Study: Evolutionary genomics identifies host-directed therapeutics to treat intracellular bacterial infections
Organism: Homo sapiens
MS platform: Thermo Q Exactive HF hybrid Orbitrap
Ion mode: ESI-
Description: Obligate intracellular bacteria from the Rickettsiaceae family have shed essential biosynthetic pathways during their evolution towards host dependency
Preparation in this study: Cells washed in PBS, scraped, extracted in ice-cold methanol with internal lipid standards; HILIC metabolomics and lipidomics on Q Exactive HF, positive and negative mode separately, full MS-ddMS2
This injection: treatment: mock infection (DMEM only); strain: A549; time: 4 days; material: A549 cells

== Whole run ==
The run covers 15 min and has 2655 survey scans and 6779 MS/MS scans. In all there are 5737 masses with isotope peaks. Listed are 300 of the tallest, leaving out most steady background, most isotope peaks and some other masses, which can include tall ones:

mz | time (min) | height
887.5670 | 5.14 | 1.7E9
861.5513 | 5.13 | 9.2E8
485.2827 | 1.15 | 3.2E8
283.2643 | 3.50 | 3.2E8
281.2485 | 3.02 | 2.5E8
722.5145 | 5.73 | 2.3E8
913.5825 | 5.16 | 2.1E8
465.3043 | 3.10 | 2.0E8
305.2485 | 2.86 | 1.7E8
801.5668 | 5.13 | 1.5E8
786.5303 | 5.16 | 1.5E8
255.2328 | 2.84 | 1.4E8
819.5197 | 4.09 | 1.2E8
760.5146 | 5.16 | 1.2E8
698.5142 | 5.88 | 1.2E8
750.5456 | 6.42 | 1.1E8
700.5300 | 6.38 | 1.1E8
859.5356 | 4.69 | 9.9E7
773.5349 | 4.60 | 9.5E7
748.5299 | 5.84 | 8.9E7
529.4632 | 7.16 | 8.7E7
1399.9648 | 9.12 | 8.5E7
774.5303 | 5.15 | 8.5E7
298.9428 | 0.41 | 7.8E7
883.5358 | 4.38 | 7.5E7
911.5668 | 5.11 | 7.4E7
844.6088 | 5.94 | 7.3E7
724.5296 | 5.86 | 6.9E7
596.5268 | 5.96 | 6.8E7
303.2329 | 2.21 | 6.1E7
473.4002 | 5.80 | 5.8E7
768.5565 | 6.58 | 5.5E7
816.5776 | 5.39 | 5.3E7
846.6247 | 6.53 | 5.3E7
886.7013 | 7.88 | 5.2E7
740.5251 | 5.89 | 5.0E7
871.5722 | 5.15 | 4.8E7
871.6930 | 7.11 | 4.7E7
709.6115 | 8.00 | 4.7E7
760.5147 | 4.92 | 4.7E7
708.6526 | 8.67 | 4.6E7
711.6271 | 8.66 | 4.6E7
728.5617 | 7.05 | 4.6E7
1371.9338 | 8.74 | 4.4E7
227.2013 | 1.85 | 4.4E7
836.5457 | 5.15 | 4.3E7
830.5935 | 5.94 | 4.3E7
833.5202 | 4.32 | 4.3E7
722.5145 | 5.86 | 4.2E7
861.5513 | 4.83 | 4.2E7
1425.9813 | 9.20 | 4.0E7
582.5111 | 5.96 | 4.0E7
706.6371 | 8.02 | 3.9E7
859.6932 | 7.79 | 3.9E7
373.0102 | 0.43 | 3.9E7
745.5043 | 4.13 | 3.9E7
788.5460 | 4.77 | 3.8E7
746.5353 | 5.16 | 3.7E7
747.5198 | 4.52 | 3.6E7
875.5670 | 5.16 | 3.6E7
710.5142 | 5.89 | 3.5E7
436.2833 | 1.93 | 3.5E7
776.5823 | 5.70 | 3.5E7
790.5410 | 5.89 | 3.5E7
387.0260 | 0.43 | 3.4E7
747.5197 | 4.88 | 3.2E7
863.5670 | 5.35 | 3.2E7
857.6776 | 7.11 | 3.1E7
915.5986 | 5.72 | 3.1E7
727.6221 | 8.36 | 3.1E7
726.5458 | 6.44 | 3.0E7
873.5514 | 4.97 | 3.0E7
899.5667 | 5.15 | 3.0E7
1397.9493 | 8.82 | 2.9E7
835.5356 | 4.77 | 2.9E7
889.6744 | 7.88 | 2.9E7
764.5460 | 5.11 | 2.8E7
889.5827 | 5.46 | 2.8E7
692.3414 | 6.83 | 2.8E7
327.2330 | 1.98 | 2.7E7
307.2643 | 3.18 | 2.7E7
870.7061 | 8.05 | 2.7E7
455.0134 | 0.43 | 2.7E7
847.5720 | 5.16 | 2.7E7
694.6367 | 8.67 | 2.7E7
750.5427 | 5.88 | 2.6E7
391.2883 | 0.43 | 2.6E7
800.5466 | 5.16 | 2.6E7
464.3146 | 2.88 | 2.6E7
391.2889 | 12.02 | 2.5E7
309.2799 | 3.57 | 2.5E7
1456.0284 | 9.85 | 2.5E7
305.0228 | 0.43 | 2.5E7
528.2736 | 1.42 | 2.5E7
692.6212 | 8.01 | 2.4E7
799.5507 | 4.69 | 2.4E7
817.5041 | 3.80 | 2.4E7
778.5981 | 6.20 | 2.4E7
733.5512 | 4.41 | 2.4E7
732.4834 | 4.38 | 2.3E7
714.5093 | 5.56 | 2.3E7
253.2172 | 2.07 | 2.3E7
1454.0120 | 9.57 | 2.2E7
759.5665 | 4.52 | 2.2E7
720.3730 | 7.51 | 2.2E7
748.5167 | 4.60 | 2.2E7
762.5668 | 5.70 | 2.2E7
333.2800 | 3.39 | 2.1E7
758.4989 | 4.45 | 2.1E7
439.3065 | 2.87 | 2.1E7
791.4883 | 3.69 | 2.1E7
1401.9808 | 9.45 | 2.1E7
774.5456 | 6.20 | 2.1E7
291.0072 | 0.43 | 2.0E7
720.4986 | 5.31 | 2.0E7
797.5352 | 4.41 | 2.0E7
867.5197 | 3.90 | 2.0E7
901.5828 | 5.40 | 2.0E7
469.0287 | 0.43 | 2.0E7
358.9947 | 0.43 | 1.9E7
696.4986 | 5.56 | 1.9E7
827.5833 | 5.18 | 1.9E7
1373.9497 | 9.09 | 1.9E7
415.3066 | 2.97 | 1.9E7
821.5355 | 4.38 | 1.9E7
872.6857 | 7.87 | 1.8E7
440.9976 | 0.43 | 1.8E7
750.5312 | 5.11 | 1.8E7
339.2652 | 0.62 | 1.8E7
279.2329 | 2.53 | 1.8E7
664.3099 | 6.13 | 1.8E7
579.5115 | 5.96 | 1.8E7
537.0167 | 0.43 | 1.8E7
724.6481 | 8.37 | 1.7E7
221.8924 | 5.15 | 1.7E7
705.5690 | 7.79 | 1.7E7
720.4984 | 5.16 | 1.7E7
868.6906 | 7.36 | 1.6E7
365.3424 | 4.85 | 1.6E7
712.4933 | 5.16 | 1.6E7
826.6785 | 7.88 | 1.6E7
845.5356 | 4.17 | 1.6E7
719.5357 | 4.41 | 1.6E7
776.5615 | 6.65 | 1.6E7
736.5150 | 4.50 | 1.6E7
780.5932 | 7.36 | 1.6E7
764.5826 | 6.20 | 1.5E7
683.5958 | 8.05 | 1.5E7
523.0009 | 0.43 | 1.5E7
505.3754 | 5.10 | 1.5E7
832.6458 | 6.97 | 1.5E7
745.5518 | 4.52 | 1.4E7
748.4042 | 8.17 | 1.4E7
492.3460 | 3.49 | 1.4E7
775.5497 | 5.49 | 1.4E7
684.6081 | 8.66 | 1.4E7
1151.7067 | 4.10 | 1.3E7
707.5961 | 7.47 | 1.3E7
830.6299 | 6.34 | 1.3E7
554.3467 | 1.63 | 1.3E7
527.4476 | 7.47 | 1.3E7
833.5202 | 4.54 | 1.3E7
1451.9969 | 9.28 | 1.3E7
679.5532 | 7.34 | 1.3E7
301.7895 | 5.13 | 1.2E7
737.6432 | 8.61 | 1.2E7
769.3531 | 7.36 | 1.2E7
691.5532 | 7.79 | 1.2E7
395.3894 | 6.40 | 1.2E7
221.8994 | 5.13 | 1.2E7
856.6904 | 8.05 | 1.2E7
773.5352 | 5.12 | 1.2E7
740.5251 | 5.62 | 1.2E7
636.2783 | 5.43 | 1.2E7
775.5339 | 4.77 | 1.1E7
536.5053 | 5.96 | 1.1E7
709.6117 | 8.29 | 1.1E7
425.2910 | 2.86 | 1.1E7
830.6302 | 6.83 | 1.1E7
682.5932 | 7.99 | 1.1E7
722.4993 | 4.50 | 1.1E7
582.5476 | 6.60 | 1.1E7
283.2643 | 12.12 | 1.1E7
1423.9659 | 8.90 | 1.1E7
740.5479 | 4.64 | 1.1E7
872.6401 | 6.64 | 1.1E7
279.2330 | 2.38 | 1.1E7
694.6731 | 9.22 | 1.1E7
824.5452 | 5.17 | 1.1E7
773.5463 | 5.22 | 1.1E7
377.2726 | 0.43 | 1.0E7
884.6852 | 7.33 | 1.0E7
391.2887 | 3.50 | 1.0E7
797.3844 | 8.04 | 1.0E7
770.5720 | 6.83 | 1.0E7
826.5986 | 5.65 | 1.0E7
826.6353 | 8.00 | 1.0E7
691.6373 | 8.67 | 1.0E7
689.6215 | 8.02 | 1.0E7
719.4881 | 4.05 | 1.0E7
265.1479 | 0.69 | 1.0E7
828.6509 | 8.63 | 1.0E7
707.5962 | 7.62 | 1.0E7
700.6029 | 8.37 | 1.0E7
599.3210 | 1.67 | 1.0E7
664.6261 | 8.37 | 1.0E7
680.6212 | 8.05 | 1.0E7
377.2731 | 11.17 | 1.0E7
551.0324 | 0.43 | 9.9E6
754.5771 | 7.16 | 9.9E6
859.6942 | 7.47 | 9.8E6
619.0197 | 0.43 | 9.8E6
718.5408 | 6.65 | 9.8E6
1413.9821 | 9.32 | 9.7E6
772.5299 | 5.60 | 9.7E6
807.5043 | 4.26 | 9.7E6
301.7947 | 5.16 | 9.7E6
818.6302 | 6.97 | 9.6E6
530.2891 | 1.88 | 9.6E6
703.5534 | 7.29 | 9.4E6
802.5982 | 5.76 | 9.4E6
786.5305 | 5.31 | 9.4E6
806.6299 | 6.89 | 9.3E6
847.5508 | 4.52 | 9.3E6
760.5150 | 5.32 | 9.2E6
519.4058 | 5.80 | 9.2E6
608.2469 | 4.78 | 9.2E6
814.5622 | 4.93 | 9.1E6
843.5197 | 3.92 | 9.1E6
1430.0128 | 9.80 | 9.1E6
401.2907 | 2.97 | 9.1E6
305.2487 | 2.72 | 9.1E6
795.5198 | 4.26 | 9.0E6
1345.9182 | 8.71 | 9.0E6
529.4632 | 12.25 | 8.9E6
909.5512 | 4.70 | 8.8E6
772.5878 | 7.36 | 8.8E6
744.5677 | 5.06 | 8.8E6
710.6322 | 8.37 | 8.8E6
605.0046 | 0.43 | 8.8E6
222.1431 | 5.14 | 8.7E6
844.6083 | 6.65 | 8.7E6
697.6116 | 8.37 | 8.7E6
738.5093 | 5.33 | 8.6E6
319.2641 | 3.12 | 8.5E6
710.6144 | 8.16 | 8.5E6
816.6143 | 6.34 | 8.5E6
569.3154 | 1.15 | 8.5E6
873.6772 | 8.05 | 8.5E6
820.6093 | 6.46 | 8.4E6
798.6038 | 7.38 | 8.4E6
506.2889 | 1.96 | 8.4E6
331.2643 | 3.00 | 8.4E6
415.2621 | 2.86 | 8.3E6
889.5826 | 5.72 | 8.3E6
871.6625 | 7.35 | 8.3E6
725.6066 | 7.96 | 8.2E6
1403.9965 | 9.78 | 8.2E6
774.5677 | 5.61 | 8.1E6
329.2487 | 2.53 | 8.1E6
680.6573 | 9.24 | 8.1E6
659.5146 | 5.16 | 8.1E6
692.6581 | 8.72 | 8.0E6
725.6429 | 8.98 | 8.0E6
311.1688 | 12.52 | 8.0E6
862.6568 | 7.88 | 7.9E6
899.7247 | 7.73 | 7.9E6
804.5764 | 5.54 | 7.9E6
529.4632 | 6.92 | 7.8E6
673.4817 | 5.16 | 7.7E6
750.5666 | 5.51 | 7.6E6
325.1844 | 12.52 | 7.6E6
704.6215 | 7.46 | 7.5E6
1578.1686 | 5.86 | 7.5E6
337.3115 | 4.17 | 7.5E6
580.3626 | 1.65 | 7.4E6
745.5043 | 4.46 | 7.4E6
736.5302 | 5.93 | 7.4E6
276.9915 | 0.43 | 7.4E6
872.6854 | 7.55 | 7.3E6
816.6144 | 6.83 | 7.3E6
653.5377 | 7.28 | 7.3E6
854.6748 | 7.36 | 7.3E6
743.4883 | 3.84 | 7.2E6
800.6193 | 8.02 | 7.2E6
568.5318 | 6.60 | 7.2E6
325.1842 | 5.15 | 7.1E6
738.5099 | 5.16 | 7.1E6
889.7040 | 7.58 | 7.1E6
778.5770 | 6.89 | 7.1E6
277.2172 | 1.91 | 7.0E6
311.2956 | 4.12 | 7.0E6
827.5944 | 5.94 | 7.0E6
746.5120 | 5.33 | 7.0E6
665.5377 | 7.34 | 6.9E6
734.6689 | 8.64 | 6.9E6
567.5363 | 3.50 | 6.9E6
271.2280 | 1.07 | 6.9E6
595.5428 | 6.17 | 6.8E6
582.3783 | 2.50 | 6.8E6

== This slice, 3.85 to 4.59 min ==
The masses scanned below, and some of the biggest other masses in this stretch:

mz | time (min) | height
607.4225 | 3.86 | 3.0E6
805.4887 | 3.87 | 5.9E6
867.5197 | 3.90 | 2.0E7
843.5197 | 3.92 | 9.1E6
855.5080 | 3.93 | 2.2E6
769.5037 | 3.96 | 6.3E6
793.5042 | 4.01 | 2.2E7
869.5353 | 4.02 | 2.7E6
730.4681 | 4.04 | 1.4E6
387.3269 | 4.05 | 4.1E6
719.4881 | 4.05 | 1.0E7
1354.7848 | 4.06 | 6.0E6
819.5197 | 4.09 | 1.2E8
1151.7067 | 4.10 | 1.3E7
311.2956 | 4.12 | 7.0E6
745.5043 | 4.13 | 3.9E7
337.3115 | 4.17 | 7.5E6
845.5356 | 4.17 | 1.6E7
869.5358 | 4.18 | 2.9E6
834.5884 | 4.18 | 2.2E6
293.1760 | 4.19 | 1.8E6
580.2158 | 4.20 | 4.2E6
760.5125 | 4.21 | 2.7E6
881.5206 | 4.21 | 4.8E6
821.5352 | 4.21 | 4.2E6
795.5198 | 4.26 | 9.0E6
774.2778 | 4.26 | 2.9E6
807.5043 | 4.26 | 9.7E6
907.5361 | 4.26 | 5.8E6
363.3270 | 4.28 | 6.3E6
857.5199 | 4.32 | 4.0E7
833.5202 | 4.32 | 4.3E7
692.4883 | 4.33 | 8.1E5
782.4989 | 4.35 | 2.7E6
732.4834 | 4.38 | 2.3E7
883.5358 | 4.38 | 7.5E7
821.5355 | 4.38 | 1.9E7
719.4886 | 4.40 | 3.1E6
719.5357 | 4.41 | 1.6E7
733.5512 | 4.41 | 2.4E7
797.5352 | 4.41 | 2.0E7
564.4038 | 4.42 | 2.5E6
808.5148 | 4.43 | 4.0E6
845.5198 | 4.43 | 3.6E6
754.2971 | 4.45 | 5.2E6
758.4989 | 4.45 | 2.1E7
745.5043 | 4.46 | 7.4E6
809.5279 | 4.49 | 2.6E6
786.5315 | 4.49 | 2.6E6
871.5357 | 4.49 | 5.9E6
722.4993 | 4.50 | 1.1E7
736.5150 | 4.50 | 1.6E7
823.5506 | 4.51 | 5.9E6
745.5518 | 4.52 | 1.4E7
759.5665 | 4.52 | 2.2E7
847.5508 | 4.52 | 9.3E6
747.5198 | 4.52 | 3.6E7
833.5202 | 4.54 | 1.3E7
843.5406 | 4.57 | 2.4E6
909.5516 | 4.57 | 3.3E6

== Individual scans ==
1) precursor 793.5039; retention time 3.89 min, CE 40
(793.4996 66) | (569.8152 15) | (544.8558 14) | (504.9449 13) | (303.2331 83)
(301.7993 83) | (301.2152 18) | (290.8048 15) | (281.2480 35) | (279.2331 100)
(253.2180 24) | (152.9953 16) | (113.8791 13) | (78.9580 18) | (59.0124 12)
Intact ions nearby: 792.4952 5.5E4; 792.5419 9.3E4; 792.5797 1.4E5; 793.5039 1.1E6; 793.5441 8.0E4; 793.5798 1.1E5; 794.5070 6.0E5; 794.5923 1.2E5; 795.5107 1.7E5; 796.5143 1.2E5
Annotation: The fragments point to phosphatidylglycerol (or its isomer BMP): PG 18:2_20:4, C44H75O10P, [M-H]-.
Peaks: m/z 152.9953 C3H6O5P-; m/z 253.2180 C16H29O2-; m/z 279.2331 C18H31O2-; m/z 281.2480 C18H33O2-; m/z 303.2331 C20H31O2-; m/z 793.4996 C44H74O10P- precursor

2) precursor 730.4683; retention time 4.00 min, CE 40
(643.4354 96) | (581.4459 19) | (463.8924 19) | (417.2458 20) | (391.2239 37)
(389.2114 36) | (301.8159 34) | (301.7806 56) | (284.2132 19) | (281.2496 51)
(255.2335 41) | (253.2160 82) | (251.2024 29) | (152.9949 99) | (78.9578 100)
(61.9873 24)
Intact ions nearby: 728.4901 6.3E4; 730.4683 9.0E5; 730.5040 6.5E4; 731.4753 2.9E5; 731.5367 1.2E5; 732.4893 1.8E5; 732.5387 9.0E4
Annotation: Fragments are those of a phosphatidylserine. Mass fits PS 32:2, C38H70NO10P, as [M-H]-.
Peaks: m/z 152.9949 C3H6O5P-; m/z 251.2024 C16H27O2-; m/z 255.2335 C16H31O2-; m/z 389.2114 C26H29O3-; m/z 391.2239 C19H36O6P-; m/z 581.4459 C37H59NO4-•; m/z 643.4354 C35H64O8P- (loss of C3H5NO2)

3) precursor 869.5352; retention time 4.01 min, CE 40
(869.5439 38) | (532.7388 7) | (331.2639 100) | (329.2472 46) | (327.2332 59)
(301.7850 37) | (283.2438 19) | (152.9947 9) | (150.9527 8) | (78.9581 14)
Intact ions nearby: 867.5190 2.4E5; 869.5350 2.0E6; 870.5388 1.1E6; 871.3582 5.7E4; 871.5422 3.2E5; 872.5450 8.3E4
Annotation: Lipid: PG 44:10 (C50H79O10P, [M-H]-). Sum composition; the individual chains are not resolved.
Peaks: m/z 78.9581 O3P-; m/z 152.9947 C3H6O5P-; m/z 283.2438 C21H31-; m/z 327.2332 C22H31O2-; m/z 331.2639 C22H35O2-

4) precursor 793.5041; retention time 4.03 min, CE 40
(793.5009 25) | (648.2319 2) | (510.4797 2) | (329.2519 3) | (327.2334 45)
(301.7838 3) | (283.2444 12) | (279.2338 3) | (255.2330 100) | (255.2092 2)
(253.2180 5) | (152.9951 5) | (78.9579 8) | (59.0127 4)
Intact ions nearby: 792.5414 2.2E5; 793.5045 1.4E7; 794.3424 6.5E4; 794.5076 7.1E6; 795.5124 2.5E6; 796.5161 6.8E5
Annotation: [M-H]- of PG 16:0_22:6, C44H75O10P (rule-based lipid annotation).
Peaks: m/z 152.9951 C3H6O5P-; m/z 253.2180 C16H29O2-; m/z 255.2330 C16H31O2-; m/z 327.2334 C22H31O2-; m/z 793.5009 C44H74O10P- precursor

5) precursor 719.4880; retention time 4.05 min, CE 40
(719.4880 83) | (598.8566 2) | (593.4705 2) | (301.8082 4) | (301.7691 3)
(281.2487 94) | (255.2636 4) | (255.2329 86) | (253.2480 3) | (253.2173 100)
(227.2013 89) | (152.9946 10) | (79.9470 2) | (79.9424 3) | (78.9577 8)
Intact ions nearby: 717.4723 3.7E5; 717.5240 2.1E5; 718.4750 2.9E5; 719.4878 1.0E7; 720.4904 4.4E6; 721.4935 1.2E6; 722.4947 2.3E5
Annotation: Fragments are those of a phosphatidylglycerol (or its isomer BMP). Mass fits PG 32:1, C38H73O10P, as [M-H]-.
Peaks: m/z 227.2013 C14H27O2-; m/z 253.2173 C16H29O2-; m/z 255.2329 C16H31O2-; m/z 281.2487 C18H33O2-; m/z 719.4880 C38H72O10P- precursor

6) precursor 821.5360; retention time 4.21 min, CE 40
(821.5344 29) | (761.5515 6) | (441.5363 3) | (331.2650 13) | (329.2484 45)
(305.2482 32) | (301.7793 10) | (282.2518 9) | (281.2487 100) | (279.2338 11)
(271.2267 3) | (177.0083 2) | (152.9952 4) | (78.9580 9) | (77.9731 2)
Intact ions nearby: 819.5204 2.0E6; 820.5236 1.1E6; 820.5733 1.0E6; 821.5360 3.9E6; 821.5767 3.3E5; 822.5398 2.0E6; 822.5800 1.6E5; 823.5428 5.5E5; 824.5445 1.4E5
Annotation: [M-H]- of PG 40:6, C46H79O10P (rule-based lipid annotation).
Peaks: m/z 78.9580 O3P-; m/z 281.2487 C18H33O2-; m/z 305.2482 C20H33O2-; m/z 329.2484 C22H33O2-; m/z 331.2650 C22H35O2-; m/z 821.5344 C46H78O10P- precursor

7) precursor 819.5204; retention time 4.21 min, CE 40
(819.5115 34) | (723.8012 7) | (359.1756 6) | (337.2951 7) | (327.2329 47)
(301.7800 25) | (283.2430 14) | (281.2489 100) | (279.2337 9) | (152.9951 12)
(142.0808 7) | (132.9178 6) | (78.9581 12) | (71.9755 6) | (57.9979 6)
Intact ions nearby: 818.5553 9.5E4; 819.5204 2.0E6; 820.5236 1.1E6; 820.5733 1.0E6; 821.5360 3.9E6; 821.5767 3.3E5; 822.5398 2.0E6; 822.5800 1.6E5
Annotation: Lipid: PG 18:1_22:6 (C46H77O10P, [M-H]-).
Peaks: m/z 78.9581 O3P-; m/z 152.9951 C3H6O5P-; m/z 281.2489 C18H33O2-; m/z 283.2430 C21H31-; m/z 327.2329 C22H31O2-; m/z 819.5115 C46H76O10P- precursor

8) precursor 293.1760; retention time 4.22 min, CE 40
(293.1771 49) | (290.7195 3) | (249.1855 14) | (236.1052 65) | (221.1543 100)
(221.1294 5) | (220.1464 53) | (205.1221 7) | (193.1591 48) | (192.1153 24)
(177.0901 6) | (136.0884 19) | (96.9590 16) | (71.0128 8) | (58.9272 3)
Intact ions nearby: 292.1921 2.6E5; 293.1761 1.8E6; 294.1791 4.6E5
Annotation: The ion is best explained as C17H25O4-.
Peaks: m/z 71.0128 C3H3O2-; m/z 136.0884 C9H12O-•; m/z 192.1153 C12H16O2-•; m/z 193.1591 C13H21O-; m/z 220.1464 C14H20O2-•; m/z 221.1543 C14H21O2- (loss of C3H4O2); m/z 236.1052 C13H16O4-•; m/z 249.1855 C16H25O2- (loss of CO2); m/z 293.1771 C17H25O4- precursor

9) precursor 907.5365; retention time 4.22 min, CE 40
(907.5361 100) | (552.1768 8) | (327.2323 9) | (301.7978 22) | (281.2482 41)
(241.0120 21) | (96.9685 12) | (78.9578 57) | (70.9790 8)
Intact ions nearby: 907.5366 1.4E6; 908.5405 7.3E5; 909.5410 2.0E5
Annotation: PI 18:1_22:6, C49H81O13P, [M-H]-; phosphatidylinositol by its class-specific fragments.
Peaks: m/z 241.0120 C6H10O8P-; m/z 281.2482 C18H33O2-; m/z 327.2323 C22H31O2-; m/z 552.1768 C26H33O11P-•; m/z 907.5361 C49H80O13P- precursor

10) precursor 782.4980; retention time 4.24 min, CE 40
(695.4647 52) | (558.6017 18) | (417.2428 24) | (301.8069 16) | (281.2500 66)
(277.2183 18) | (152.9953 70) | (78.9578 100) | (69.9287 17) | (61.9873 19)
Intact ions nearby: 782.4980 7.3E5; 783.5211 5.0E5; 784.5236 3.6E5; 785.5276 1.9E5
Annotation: Level 3: PS 18:1_18:3 | C42H74NO10P | [M-H]-.
Peaks: m/z 152.9953 C3H6O5P-; m/z 417.2428 C28H33O3-; m/z 695.4647 C39H68O8P- (loss of C3H5NO2)

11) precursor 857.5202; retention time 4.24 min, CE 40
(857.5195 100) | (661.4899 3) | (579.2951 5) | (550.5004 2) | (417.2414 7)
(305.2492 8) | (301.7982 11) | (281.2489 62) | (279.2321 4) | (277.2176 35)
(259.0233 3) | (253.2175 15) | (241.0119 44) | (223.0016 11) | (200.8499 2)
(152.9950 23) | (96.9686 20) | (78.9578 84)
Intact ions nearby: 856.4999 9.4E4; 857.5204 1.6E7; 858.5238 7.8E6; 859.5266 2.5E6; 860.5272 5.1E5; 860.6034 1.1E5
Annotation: The fragments point to phosphatidylinositol: PI 18:1_18:3, C45H79O13P, [M-H]-. Double-bond positions are not determined.
Peaks: m/z 96.9686 H2O4P-; m/z 152.9950 C3H6O5P-; m/z 223.0016 C6H8O7P-; m/z 241.0119 C6H10O8P-; m/z 253.2175 C16H29O2-; m/z 277.2176 C18H29O2-; m/z 279.2321 C18H31O2-; m/z 281.2489 C18H33O2-; m/z 305.2492 C20H33O2-; m/z 417.2414 C21H38O6P-; m/z 579.2951 C27H48O11P-; m/z 857.5195 C45H78O13P- precursor

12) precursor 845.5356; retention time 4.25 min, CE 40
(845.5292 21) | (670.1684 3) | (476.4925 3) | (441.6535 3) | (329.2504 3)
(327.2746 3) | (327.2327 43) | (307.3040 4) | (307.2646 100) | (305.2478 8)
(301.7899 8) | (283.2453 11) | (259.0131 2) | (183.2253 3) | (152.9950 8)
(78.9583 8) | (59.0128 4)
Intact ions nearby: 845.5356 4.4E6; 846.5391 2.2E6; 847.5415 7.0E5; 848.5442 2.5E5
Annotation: Lipid: PG 20:2_22:6 (C48H79O10P, [M-H]-).
Peaks: m/z 59.0128 C2H3O2-; m/z 78.9583 O3P-; m/z 152.9950 C3H6O5P-; m/z 305.2478 C20H33O2-; m/z 307.2646 C20H35O2-; m/z 327.2327 C22H31O2-; m/z 845.5292 C48H78O10P- precursor

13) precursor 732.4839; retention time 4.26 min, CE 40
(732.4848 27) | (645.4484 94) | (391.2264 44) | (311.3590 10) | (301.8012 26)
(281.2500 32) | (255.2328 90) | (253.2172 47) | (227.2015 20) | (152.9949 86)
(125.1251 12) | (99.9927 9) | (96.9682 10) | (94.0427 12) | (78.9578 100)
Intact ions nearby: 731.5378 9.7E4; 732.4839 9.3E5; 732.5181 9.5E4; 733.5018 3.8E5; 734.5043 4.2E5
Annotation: Fragments are those of a phosphatidylserine. Mass fits PS 32:1, C38H72NO10P, as [M-H]-.
Peaks: m/z 152.9949 C3H6O5P-; m/z 227.2015 C14H27O2-; m/z 253.2172 C16H29O2-; m/z 255.2328 C16H31O2-; m/z 391.2264 C26H31O3-; m/z 645.4484 C35H66O8P- (loss of C3H5NO2); m/z 732.4848 C38H71NO10P- precursor

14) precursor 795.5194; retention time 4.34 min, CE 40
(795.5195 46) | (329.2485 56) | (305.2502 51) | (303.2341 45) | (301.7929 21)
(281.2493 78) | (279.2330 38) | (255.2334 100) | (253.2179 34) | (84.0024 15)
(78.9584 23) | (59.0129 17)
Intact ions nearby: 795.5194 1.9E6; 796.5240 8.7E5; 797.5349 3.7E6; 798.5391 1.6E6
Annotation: Tentative composition C44H76O10P-.
Peaks: m/z 59.0129 C2H3O2-; m/z 78.9584 O3P-; m/z 253.2179 C16H29O2-; m/z 255.2334 C16H31O2-; m/z 279.2330 C18H31O2-; m/z 281.2493 C18H33O2-; m/z 329.2485 C22H33O2-; m/z 795.5195 C44H76O10P- precursor

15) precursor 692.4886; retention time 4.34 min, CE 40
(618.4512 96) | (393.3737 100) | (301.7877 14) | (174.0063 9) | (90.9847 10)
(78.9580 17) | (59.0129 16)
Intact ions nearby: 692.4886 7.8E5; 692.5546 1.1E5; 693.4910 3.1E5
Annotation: Likely formula C34H68NO7P ([M+CH3COO]-, ion C36H71NO9P-). Estimated probability 0.73.
Peaks: m/z 59.0129 C2H3O2-; m/z 78.9580 O3P-; m/z 393.3737 C26H49O2-; m/z 618.4512 C33H65NO7P- (loss of C3H6O2)

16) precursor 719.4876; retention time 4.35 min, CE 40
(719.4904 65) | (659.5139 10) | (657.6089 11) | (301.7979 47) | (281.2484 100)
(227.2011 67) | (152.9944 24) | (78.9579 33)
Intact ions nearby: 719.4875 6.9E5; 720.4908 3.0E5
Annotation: Level 3: PG 14:0_18:1 | C38H73O10P | [M-H]-.
Peaks: m/z 227.2011 C14H27O2-; m/z 281.2484 C18H33O2-; m/z 719.4904 C38H72O10P- precursor

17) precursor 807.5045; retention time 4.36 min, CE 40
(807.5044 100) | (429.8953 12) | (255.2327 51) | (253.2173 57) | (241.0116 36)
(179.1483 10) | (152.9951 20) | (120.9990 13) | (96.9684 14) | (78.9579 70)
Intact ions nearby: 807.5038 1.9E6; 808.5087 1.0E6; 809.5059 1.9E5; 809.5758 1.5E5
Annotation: Fragments are those of a phosphatidylinositol. Mass fits PI 16:0_16:1, C41H77O13P, as [M-H]-. Chain lengths come from the fragments; sn-positions and double-bond positions are open.
Peaks: m/z 152.9951 C3H6O5P-; m/z 241.0116 C6H10O8P-; m/z 253.2173 C16H29O2-; m/z 255.2327 C16H31O2-; m/z 807.5044 C41H76O13P- precursor

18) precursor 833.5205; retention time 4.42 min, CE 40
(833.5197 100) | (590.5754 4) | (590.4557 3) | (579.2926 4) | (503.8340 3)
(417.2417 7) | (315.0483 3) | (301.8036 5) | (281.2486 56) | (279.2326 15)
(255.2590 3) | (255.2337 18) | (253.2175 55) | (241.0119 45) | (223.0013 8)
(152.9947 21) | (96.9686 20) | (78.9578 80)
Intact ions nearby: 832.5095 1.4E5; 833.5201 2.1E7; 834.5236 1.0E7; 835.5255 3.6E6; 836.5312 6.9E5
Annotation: The fragments point to phosphatidylinositol: PI 16:1_18:1, C43H79O13P, [M-H]-.
Peaks: m/z 96.9686 H2O4P-; m/z 152.9947 C3H6O5P-; m/z 223.0013 C6H8O7P-; m/z 241.0119 C6H10O8P-; m/z 253.2175 C16H29O2-; m/z 279.2326 C18H31O2-; m/z 281.2486 C18H33O2-; m/z 417.2417 C21H38O6P-; m/z 579.2926 C27H48O11P-; m/z 833.5197 C43H78O13P- precursor

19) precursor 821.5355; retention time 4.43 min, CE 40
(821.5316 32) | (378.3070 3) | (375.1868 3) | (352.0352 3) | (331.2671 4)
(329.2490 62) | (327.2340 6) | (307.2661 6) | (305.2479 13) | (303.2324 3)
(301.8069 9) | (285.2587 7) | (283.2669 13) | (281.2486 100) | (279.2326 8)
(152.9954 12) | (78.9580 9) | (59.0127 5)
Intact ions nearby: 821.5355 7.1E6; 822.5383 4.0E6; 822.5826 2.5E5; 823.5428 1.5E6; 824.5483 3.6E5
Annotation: Level 3: PG 18:1_22:5 | C46H79O10P | [M-H]-.
Peaks: m/z 78.9580 O3P-; m/z 152.9954 C3H6O5P-; m/z 279.2326 C18H31O2-; m/z 281.2486 C18H33O2-; m/z 285.2587 C21H33-; m/z 305.2479 C20H33O2-; m/z 329.2490 C22H33O2-; m/z 821.5316 C46H78O10P- precursor

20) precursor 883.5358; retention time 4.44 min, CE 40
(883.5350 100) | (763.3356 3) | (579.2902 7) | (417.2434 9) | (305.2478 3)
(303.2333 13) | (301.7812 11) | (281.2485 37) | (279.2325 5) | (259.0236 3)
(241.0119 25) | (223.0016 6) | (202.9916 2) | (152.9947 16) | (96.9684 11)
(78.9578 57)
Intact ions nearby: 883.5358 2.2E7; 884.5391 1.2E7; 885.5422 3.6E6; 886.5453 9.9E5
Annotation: Lipid: PI 18:1_20:4 (C47H81O13P, [M-H]-).
Peaks: m/z 223.0016 C6H8O7P-; m/z 241.0119 C6H10O8P-; m/z 259.0236 C13H7O6-; m/z 279.2325 C18H31O2-; m/z 281.2485 C18H33O2-; m/z 303.2333 C20H31O2-; m/z 305.2478 C20H33O2-; m/z 417.2434 C28H33O3-; m/z 883.5350 C47H80O13P- precursor

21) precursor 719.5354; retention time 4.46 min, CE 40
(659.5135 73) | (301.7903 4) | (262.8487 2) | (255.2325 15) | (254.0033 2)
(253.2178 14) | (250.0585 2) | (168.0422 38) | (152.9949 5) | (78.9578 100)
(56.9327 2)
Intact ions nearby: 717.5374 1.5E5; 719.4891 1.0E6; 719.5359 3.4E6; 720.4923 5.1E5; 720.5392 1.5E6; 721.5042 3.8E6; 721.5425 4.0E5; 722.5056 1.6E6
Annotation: [M+HCOO]- of SM 32:1;O2, C37H75N2O6P (rule-based lipid annotation).
Peaks: m/z 168.0422 C4H11NO4P-; m/z 253.2178 C16H29O2-; m/z 255.2325 C16H31O2-; m/z 659.5135 C36H72N2O6P- (loss of C2H4O2)

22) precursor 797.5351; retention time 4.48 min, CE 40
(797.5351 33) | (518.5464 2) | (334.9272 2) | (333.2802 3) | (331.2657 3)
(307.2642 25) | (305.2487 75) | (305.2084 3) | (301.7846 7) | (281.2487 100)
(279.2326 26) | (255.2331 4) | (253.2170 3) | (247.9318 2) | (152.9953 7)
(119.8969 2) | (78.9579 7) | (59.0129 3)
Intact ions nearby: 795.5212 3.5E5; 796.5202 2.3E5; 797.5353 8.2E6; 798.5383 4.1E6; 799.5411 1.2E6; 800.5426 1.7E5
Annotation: The fragments point to phosphatidylglycerol (or its isomer BMP): PG 18:1_20:3, C44H79O10P, [M-H]-. Chain lengths come from the fragments; sn-positions and double-bond positions are open.
Peaks: m/z 152.9953 C3H6O5P-; m/z 255.2331 C16H31O2-; m/z 279.2326 C18H31O2-; m/z 281.2487 C18H33O2-; m/z 305.2487 C20H33O2-; m/z 307.2642 C20H35O2-; m/z 797.5351 C44H78O10P- precursor

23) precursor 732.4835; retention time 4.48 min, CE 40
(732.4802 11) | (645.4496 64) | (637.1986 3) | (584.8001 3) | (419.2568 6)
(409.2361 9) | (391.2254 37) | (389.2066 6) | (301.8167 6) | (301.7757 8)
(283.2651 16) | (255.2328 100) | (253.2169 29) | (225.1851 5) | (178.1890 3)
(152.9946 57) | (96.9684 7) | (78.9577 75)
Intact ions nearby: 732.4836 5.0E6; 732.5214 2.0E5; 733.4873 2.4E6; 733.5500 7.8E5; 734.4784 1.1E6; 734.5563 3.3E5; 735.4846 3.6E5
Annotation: phosphatidylserine; PS 16:0_16:1; C38H72NO10P; [M-H]-.
Peaks: m/z 225.1851 C14H25O2-; m/z 253.2169 C16H29O2-; m/z 255.2328 C16H31O2-; m/z 391.2254 C19H36O6P-; m/z 409.2361 C19H38O7P-; m/z 419.2568 C21H40O6P-; m/z 645.4496 C35H66O8P- (loss of C3H5NO2); m/z 732.4802 C38H71NO10P- precursor

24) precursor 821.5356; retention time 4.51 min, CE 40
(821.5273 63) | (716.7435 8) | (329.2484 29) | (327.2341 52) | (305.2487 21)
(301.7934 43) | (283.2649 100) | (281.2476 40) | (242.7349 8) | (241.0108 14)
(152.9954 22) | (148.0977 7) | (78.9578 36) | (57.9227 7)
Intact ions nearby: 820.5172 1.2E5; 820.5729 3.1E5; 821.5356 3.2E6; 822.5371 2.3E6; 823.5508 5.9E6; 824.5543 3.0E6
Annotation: PG 40:6, C46H79O10P, [M-H]-; phosphatidylglycerol (or its isomer BMP) by its class-specific fragments. Only the total of carbons and double bonds is known.
Peaks: m/z 152.9954 C3H6O5P-; m/z 241.0108 C6H10O8P-; m/z 281.2476 C18H33O2-; m/z 283.2649 C18H35O2-; m/z 305.2487 C20H33O2-; m/z 329.2484 C22H33O2-; m/z 821.5273 C46H78O10P- precursor

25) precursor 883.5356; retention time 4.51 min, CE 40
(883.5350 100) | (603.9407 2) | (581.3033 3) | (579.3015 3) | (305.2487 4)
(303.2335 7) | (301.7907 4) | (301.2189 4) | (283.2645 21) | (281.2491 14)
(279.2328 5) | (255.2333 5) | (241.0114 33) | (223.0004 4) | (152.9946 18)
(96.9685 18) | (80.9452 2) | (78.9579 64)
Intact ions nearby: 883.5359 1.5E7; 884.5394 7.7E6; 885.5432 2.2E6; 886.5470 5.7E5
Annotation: phosphatidylinositol; PI 38:5; C47H81O13P; [M-H]-. Sum composition; the individual chains are not resolved.
Peaks: m/z 223.0004 C6H8O7P-; m/z 241.0114 C6H10O8P-; m/z 255.2333 C16H31O2-; m/z 279.2328 C18H31O2-; m/z 281.2491 C18H33O2-; m/z 283.2645 C18H35O2-; m/z 303.2335 C20H31O2-; m/z 305.2487 C20H33O2-; m/z 883.5350 C47H80O13P- precursor

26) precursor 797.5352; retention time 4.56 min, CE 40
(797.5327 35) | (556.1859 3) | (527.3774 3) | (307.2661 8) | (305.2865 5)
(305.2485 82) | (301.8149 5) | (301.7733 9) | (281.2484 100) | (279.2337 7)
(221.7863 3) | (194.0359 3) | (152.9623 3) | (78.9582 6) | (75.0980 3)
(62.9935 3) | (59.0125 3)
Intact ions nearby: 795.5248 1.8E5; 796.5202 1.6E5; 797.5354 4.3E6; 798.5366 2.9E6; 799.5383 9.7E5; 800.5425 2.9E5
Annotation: Likely formula C44H79O10P ([M-H]-, ion C44H78O10P-). Estimated probability 0.97. Class: Glycerophospholipids.
Peaks: m/z 78.9582 O3P-; m/z 281.2484 C18H33O2-; m/z 305.2485 C20H33O2-; m/z 797.5327 C44H78O10P- precursor

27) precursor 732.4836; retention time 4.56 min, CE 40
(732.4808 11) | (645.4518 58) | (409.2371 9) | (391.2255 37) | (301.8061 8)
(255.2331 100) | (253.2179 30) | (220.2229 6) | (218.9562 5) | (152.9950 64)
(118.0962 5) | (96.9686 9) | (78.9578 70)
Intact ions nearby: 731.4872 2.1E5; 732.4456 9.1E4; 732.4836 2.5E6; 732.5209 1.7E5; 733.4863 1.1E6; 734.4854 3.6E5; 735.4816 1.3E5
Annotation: PS 16:0_16:1, C38H72NO10P, [M-H]-; phosphatidylserine by its class-specific fragments.
Peaks: m/z 96.9686 H2O4P-; m/z 152.9950 C3H6O5P-; m/z 253.2179 C16H29O2-; m/z 255.2331 C16H31O2-; m/z 391.2255 C19H36O6P-; m/z 732.4808 C38H71NO10P- precursor

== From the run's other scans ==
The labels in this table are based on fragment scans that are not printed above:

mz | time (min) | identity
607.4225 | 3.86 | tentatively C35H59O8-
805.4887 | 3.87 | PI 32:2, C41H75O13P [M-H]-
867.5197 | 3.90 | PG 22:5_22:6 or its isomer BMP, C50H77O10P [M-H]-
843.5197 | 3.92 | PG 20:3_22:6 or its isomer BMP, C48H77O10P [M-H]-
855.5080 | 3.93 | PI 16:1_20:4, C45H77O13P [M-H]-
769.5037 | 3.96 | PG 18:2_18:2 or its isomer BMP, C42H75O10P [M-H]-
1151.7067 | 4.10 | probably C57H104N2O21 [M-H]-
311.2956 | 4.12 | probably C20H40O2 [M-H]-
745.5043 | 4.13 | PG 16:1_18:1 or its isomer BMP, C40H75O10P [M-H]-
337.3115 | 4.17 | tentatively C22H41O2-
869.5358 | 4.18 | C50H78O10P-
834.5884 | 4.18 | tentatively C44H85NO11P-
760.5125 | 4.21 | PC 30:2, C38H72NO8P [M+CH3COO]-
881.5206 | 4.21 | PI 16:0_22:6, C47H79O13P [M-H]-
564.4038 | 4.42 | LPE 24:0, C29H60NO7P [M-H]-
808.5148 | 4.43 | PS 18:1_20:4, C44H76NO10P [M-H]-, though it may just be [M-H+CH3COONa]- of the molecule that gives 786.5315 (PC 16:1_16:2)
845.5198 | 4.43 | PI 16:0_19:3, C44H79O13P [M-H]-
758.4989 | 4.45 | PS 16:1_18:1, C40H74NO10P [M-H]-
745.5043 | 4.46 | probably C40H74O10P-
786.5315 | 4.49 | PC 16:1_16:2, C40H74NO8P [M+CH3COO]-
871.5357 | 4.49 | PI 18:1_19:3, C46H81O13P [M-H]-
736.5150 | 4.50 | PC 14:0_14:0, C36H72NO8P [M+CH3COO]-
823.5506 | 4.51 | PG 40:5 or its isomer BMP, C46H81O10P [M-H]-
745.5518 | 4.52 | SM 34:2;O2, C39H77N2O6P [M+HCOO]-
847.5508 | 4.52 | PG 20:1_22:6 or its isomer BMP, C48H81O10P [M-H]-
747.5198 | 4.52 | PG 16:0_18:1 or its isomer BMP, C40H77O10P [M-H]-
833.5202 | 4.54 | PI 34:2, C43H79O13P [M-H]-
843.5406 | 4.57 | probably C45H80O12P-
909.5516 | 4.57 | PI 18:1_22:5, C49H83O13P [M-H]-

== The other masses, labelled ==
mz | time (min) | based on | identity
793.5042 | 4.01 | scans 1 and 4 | PG 18:2_20:4 or its isomer BMP, C44H75O10P [M-H]-
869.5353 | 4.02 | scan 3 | PG 44:10 or its isomer BMP, C50H79O10P [M-H]-
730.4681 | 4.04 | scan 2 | PS 32:2, C38H70NO10P [M-H]-
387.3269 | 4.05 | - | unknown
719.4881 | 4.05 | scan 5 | PG 32:1 or its isomer BMP, C38H73O10P [M-H]-
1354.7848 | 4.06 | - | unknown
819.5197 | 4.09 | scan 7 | PG 18:1_22:6 or its isomer BMP, C46H77O10P [M-H]-
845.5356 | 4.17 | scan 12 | PG 20:2_22:6 or its isomer BMP, C48H79O10P [M-H]-
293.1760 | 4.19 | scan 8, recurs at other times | C17H25O4- (perhaps background, or a peak's tail)
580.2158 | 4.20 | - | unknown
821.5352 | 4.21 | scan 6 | PG 40:6 or its isomer BMP, C46H79O10P [M-H]-
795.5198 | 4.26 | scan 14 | tentatively C44H76O10P-
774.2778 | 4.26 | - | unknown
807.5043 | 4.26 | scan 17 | PI 16:0_16:1, C41H77O13P [M-H]-
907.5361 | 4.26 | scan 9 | PI 18:1_22:6, C49H81O13P [M-H]-
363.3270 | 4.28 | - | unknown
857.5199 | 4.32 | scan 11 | PI 18:1_18:3, C45H79O13P [M-H]-
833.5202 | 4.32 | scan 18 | PI 16:1_18:1, C43H79O13P [M-H]-
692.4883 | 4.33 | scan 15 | probably C34H68NO7P [M+CH3COO]-
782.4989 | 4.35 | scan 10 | PS 18:1_18:3, C42H74NO10P [M-H]-
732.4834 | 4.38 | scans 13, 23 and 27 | PS 32:1, C38H72NO10P [M-H]-
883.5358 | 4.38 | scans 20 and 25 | PI 18:1_20:4, C47H81O13P [M-H]-
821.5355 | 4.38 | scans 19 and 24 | PG 18:1_22:5 or its isomer BMP, C46H79O10P [M-H]-
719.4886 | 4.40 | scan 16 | PG 14:0_18:1 or its isomer BMP, C38H73O10P [M-H]-
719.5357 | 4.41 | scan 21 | SM 32:1;O2, C37H75N2O6P [M+HCOO]-
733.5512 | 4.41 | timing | probably [M+CH3COO]- of the molecule that gives 719.5357 (SM 32:1;O2)
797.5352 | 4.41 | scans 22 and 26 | PG 18:1_20:3 or its isomer BMP, C44H79O10P [M-H]-
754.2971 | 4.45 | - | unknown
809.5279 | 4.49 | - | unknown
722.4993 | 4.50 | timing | probably [M+HCOO]- of the molecule that gives 736.5150 (PC 14:0_14:0)
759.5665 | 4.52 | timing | probably [M+CH3COO]- of the molecule that gives 745.5518 (SM 34:2;O2)

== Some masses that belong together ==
- At 4.41 min, 2 masses probably come from one molecule, SM 32:1;O2 (C37H75N2O6P): 719.5357 [M+HCOO]- and 733.5512 [M+CH3COO]-.
- At 4.50 min, 2 masses probably come from one molecule, PC 14:0_14:0 (C36H72NO8P): 736.5150 [M+CH3COO]- and 722.4993 [M+HCOO]-.
- At 4.52 min, 2 masses probably come from one molecule, SM 34:2;O2 (C39H77N2O6P): 745.5518 [M+HCOO]- and 759.5665 [M+CH3COO]-.